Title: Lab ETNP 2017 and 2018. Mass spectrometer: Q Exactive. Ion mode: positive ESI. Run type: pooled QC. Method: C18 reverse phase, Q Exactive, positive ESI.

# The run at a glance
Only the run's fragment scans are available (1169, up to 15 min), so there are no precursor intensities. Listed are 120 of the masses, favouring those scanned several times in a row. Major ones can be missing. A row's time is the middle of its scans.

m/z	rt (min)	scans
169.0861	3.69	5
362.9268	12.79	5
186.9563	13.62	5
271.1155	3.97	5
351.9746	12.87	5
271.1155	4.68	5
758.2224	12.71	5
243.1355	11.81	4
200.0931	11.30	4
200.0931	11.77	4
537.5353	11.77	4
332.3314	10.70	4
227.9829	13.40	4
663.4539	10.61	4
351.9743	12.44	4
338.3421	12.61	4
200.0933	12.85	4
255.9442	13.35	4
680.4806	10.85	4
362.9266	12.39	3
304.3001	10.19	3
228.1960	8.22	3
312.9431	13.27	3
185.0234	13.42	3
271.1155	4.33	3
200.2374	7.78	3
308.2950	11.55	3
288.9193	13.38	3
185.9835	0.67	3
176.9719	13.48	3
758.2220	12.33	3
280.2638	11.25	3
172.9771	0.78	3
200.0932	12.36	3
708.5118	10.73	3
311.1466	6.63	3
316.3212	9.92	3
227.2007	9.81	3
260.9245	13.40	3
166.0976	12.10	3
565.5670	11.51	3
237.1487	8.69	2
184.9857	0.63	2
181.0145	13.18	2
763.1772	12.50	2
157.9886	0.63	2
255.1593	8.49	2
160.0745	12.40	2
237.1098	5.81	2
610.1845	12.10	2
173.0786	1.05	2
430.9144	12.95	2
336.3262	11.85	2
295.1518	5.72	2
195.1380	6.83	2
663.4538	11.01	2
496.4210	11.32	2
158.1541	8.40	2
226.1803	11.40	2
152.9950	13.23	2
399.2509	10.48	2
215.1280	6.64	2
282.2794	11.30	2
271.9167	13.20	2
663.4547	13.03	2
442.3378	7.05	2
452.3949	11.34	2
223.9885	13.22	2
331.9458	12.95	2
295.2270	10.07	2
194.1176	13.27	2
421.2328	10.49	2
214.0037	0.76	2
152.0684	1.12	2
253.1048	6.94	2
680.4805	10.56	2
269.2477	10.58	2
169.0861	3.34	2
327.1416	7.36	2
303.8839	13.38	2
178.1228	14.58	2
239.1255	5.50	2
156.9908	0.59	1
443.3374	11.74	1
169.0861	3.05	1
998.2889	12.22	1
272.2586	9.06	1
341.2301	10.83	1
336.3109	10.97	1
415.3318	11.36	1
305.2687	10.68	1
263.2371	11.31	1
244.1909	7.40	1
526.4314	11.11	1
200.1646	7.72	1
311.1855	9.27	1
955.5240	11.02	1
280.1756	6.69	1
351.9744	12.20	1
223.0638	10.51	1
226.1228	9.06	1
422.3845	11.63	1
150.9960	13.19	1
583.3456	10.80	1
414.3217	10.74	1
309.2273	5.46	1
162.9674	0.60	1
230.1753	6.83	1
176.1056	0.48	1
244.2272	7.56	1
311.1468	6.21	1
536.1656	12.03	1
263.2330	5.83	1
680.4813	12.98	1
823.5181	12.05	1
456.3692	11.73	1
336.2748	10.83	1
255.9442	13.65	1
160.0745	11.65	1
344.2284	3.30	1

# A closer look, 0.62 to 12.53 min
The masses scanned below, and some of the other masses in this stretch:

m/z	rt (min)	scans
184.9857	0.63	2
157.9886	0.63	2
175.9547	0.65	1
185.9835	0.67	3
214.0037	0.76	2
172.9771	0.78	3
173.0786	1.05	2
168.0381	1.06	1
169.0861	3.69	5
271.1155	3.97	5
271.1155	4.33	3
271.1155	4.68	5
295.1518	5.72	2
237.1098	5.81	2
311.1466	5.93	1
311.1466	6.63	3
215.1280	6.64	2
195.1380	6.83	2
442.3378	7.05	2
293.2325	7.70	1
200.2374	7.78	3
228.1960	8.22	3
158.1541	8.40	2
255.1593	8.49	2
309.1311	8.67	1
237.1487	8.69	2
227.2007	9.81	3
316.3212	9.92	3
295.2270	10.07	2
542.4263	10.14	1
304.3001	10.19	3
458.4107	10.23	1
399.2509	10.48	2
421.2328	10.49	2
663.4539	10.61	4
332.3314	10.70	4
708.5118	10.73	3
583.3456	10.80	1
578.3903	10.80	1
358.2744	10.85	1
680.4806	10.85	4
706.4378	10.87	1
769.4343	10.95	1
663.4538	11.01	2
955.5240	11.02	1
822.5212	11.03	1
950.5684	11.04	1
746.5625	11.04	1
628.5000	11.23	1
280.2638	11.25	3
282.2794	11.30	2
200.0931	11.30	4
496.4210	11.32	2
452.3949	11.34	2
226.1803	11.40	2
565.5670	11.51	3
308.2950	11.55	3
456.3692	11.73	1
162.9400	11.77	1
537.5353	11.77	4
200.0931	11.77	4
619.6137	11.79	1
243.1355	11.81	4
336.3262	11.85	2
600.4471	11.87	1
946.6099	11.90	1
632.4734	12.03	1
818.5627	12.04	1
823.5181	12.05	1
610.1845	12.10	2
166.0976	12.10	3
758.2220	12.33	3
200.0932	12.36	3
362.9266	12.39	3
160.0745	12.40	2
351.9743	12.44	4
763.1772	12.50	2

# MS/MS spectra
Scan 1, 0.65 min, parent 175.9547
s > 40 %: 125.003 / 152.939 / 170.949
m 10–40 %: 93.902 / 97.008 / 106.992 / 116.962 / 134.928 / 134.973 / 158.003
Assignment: Reads as inorganic or metal-containing ion.

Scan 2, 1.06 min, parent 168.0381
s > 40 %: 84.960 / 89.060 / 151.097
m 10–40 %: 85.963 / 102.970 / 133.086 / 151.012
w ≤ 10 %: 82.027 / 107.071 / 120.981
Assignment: Precursor loses NH3 to 151.012. Fragments with one fitting formula: 89.060 C4H9O2+. Possible markers: 89.060 (polyethylene glycol unit). No formula scored well. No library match.

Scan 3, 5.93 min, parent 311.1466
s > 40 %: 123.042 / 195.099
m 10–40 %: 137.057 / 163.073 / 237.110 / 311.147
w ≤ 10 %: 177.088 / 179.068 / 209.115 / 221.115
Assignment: C14H24NaO6+; most likely C14H24O6 as [M+Na]+. No structure assigned.

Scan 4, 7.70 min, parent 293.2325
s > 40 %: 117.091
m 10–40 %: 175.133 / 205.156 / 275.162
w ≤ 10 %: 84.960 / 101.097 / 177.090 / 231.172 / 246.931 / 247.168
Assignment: C15H33O5+; most likely C15H32O5 as [M+H]+. No structure assigned.
Candidates for C15H32O5 [M+H]+, with the chance of each: CC(O)COC(C)COC(C)COC(C)COC(C)C: 0.24; CCCOCC(C)OCC(C)OCC(C)OCC(C)O: 0.05; CC(C)OC(C)COC(C)COC(C)COC(C)CO: 0.04; 2-[2-[2-(2-propoxypropoxy)propoxy]propoxy]propan-1-ol, CCCOC(C)COC(C)COC(C)COC(C)CO (in silico): 0.03; something else: 0.64

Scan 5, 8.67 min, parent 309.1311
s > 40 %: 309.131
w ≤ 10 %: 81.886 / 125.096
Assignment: Ion formula probably C14H22NaO6+. This ion alone may not settle the call.

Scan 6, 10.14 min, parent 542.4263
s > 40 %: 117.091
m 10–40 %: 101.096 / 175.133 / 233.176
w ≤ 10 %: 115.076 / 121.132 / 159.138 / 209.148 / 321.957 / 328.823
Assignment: C27H60NO9+; most likely C27H56O9 as [M+NH4]+. No structure assigned. Class: Organooxygen compounds.
Candidates for C27H56O9 [M+NH4]+, with the chance of each: CCCOC(C)COC(C)COC(C)COC(C)COC(C)COC(C)COC(C)COC(C)CO: 0.18; CC(O)COC(C)COC(C)COC(C)COC(C)COC(C)COC(C)COC(C)COC(C)C (in silico): 0.15; something else: 0.67

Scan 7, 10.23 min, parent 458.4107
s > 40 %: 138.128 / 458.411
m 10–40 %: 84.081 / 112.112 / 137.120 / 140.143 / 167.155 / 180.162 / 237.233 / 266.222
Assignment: Fragments with one fitting formula: 167.155 C10H19N2+, 140.143 C9H18N+, 138.128 C9H16N+, 112.112 C7H14N+, 84.081 C5H10N+. Possible markers: 84.081 (lysine or pipecolate immonium). Ranked ion formulas (unconfirmed): C29H52N3O+, score 0.55. If right, neutral C29H51N3O, [M+H]+. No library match.

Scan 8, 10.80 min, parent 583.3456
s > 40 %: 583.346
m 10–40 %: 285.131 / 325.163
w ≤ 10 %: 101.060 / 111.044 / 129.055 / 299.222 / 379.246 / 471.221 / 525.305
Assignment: Ion formula probably C29H52NaO10+. This ion alone may not settle the call.

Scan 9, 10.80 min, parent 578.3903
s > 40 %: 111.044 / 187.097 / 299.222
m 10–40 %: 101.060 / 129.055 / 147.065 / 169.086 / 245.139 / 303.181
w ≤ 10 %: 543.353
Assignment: Ion formula probably C29H56NO10+. This ion alone may not settle the call.

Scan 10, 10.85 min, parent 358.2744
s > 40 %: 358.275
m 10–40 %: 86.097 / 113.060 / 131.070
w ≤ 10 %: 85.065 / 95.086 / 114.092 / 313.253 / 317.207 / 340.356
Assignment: Precursor loses CH3NO to 313.253. Ion formula probably C23H36NO2+.

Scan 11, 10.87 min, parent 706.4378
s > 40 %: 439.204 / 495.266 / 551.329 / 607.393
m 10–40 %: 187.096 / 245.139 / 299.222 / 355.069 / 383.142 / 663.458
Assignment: The ion is C35H64NO13+. A better scan would help confirm this.

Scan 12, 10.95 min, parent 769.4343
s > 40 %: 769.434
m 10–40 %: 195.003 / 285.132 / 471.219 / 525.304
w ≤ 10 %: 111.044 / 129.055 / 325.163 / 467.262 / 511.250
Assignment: Ion formula probably C38H66NaO14+.

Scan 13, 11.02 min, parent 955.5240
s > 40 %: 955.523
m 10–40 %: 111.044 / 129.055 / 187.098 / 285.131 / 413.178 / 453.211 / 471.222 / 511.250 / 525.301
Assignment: Fragments with one fitting formula: 129.055 C6H9O3+, 111.044 C6H7O2+. No formula scored well. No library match.

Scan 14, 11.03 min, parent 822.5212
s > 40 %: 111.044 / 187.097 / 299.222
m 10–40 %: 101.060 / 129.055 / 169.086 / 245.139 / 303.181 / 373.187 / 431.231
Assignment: Fragments with one fitting formula: 129.055 C6H9O3+, 111.044 C6H7O2+, 101.060 C5H9O2+. No formula scored well. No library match.

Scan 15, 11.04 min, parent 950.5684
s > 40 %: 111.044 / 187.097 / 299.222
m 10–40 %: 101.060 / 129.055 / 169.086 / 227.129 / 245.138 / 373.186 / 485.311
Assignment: Ion formula probably C47H84NO18+.

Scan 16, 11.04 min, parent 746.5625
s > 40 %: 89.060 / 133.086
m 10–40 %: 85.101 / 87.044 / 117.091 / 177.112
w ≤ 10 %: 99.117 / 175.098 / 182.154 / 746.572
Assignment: C37H80NO13+; most likely C37H76O13 as [M+NH4]+. No structure assigned.
Candidates for C37H76O13 [M+NH4]+, with the chance of each: CCCCCCCCCCCCCOCCOCCOCCOCCOCCOCCOCCOCCOCCOCCOCCOCCO: 0.37; CC(C)CCCCCCCCCCOCCOCCOCCOCCOCCOCCOCCOCCOCCOCCOCCOCCO: 0.04; something else: 0.59

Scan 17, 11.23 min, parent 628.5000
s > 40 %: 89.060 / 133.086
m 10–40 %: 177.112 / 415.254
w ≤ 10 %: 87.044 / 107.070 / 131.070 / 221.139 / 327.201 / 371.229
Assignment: [M+NH4]+ of C32H66O10; a weak lead is CCCCCCCCCCCCCCOCCOCCOCCOCCOCCOCCOCCOCCOCCO or something close to it. Class: Organooxygen compounds.

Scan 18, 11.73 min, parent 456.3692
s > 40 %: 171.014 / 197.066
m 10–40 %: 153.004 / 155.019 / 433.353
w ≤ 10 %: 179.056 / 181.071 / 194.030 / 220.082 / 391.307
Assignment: Ion formula probably C26H50NO5+. A better scan would help confirm this. Some main peaks are unassigned, so the spectrum may be mixed.

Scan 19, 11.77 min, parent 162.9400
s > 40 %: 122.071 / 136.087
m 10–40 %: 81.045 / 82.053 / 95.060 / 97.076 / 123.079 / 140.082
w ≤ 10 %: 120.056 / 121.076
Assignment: No formula scored well. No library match.

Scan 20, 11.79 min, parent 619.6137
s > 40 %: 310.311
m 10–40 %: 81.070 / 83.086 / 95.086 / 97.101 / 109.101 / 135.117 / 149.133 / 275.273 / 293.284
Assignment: Ion formula probably C40H79N2O2+.

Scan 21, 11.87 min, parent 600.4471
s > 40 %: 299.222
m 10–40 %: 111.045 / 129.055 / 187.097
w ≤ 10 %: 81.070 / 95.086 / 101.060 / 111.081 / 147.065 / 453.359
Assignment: C33H62NO8+; most likely C33H58O8 as [M+NH4]+. No structure assigned.

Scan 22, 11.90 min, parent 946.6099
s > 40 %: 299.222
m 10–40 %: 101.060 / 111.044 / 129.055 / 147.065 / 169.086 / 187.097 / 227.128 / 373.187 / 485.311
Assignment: Fragments with one fitting formula: 169.086 C9H13O3+, 147.065 C6H11O4+, 129.055 C6H9O3+, 111.044 C6H7O2+, 101.060 C5H9O2+. No formula scored well. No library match.

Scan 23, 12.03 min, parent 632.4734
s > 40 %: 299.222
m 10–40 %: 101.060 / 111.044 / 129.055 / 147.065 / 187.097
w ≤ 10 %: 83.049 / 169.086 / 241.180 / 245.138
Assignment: Ion formula probably C32H67NNaO9+. This ion alone may not settle the call.

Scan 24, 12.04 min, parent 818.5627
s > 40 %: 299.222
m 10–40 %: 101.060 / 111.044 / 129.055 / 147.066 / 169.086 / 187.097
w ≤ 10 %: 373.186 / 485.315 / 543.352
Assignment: Fragments with one fitting formula: 147.066 C6H11O4+, 129.055 C6H9O3+, 111.044 C6H7O2+, 101.060 C5H9O2+. No formula scored well. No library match.

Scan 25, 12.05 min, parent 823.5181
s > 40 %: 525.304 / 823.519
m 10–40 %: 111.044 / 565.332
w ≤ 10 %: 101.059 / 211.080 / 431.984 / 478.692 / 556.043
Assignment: Fragments with one fitting formula: 111.044 C6H7O2+, 101.059 C5H9O2+. No formula scored well. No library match.

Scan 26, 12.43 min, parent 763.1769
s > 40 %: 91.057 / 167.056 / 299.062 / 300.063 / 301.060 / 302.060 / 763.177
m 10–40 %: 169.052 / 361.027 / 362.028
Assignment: No formula scored well. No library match.

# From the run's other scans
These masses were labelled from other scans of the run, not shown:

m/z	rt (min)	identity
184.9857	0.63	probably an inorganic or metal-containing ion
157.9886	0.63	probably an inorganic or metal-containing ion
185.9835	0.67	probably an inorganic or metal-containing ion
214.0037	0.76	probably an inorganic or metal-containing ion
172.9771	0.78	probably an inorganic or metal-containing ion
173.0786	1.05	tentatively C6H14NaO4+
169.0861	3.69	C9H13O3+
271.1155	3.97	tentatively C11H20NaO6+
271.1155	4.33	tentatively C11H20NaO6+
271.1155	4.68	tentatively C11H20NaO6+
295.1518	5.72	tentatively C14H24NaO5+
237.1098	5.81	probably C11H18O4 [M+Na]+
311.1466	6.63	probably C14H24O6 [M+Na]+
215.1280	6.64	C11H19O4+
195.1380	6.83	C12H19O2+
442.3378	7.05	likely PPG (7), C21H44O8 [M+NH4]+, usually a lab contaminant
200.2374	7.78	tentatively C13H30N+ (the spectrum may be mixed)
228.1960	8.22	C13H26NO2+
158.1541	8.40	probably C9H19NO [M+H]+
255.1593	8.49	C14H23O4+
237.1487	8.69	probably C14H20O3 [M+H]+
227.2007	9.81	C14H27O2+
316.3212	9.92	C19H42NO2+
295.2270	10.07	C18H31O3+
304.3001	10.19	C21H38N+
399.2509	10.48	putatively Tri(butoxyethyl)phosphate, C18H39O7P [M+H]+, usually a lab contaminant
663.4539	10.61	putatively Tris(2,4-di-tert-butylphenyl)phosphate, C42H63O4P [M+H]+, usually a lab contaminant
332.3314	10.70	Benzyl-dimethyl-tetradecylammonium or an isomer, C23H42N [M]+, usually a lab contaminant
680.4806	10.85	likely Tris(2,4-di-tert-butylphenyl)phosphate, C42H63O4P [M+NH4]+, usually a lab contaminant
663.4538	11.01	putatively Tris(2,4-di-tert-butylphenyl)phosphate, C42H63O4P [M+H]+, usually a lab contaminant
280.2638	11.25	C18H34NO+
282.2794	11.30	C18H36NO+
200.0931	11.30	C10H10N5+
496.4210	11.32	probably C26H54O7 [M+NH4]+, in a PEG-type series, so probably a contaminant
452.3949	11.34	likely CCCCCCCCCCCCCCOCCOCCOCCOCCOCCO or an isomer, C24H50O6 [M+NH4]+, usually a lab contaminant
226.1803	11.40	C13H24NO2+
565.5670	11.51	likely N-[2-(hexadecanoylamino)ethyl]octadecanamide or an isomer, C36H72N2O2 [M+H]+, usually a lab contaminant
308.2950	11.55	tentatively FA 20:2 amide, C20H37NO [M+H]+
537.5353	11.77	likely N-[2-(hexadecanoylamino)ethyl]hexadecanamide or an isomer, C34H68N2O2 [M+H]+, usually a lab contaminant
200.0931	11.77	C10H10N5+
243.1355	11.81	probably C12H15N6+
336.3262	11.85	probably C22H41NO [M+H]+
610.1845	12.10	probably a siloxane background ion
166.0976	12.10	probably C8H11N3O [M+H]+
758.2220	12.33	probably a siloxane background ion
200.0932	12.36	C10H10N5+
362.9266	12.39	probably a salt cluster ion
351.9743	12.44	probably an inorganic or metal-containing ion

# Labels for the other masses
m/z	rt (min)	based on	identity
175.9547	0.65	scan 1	probably an inorganic or metal-containing ion
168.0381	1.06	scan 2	unknown
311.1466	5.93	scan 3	probably C14H24O6 [M+Na]+
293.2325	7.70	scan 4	probably C15H32O5 [M+H]+
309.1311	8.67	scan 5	tentatively C14H22NaO6+
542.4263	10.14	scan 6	probably C27H56O9 [M+NH4]+
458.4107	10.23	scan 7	unknown
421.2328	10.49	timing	probably [M+Na]+ of the molecule that gives 399.2509 (putatively Tri(butoxyethyl)phosphate), usually a lab contaminant
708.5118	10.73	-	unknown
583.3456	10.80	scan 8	tentatively C29H52NaO10+
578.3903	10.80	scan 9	tentatively C29H56NO10+
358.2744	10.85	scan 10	tentatively C23H36NO2+
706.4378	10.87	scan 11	probably C35H64NO13+
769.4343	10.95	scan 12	tentatively C38H66NaO14+
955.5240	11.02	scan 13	unknown
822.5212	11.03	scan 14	unknown
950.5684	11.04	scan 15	tentatively C47H84NO18+
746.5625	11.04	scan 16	probably C37H76O13 [M+NH4]+
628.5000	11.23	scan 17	tentatively CCCCCCCCCCCCCCOCCOCCOCCOCCOCCOCCOCCOCCOCCO or an isomer, C32H66O10 [M+NH4]+, usually a lab contaminant
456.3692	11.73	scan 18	tentatively C26H50NO5+ (the spectrum may be mixed)
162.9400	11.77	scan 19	unknown
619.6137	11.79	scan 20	tentatively C40H79N2O2+
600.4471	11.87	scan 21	probably C33H58O8 [M+NH4]+
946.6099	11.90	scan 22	unknown
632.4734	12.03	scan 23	tentatively C32H67NNaO9+
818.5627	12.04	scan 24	unknown
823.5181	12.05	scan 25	unknown
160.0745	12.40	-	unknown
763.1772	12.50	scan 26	unknown

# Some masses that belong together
- At 10.48 min, 2 masses probably come from one molecule, putatively Tri(butoxyethyl)phosphate (C18H39O7P), usually a lab contaminant: 399.2509 [M+H]+ and 421.2328 [M+Na]+.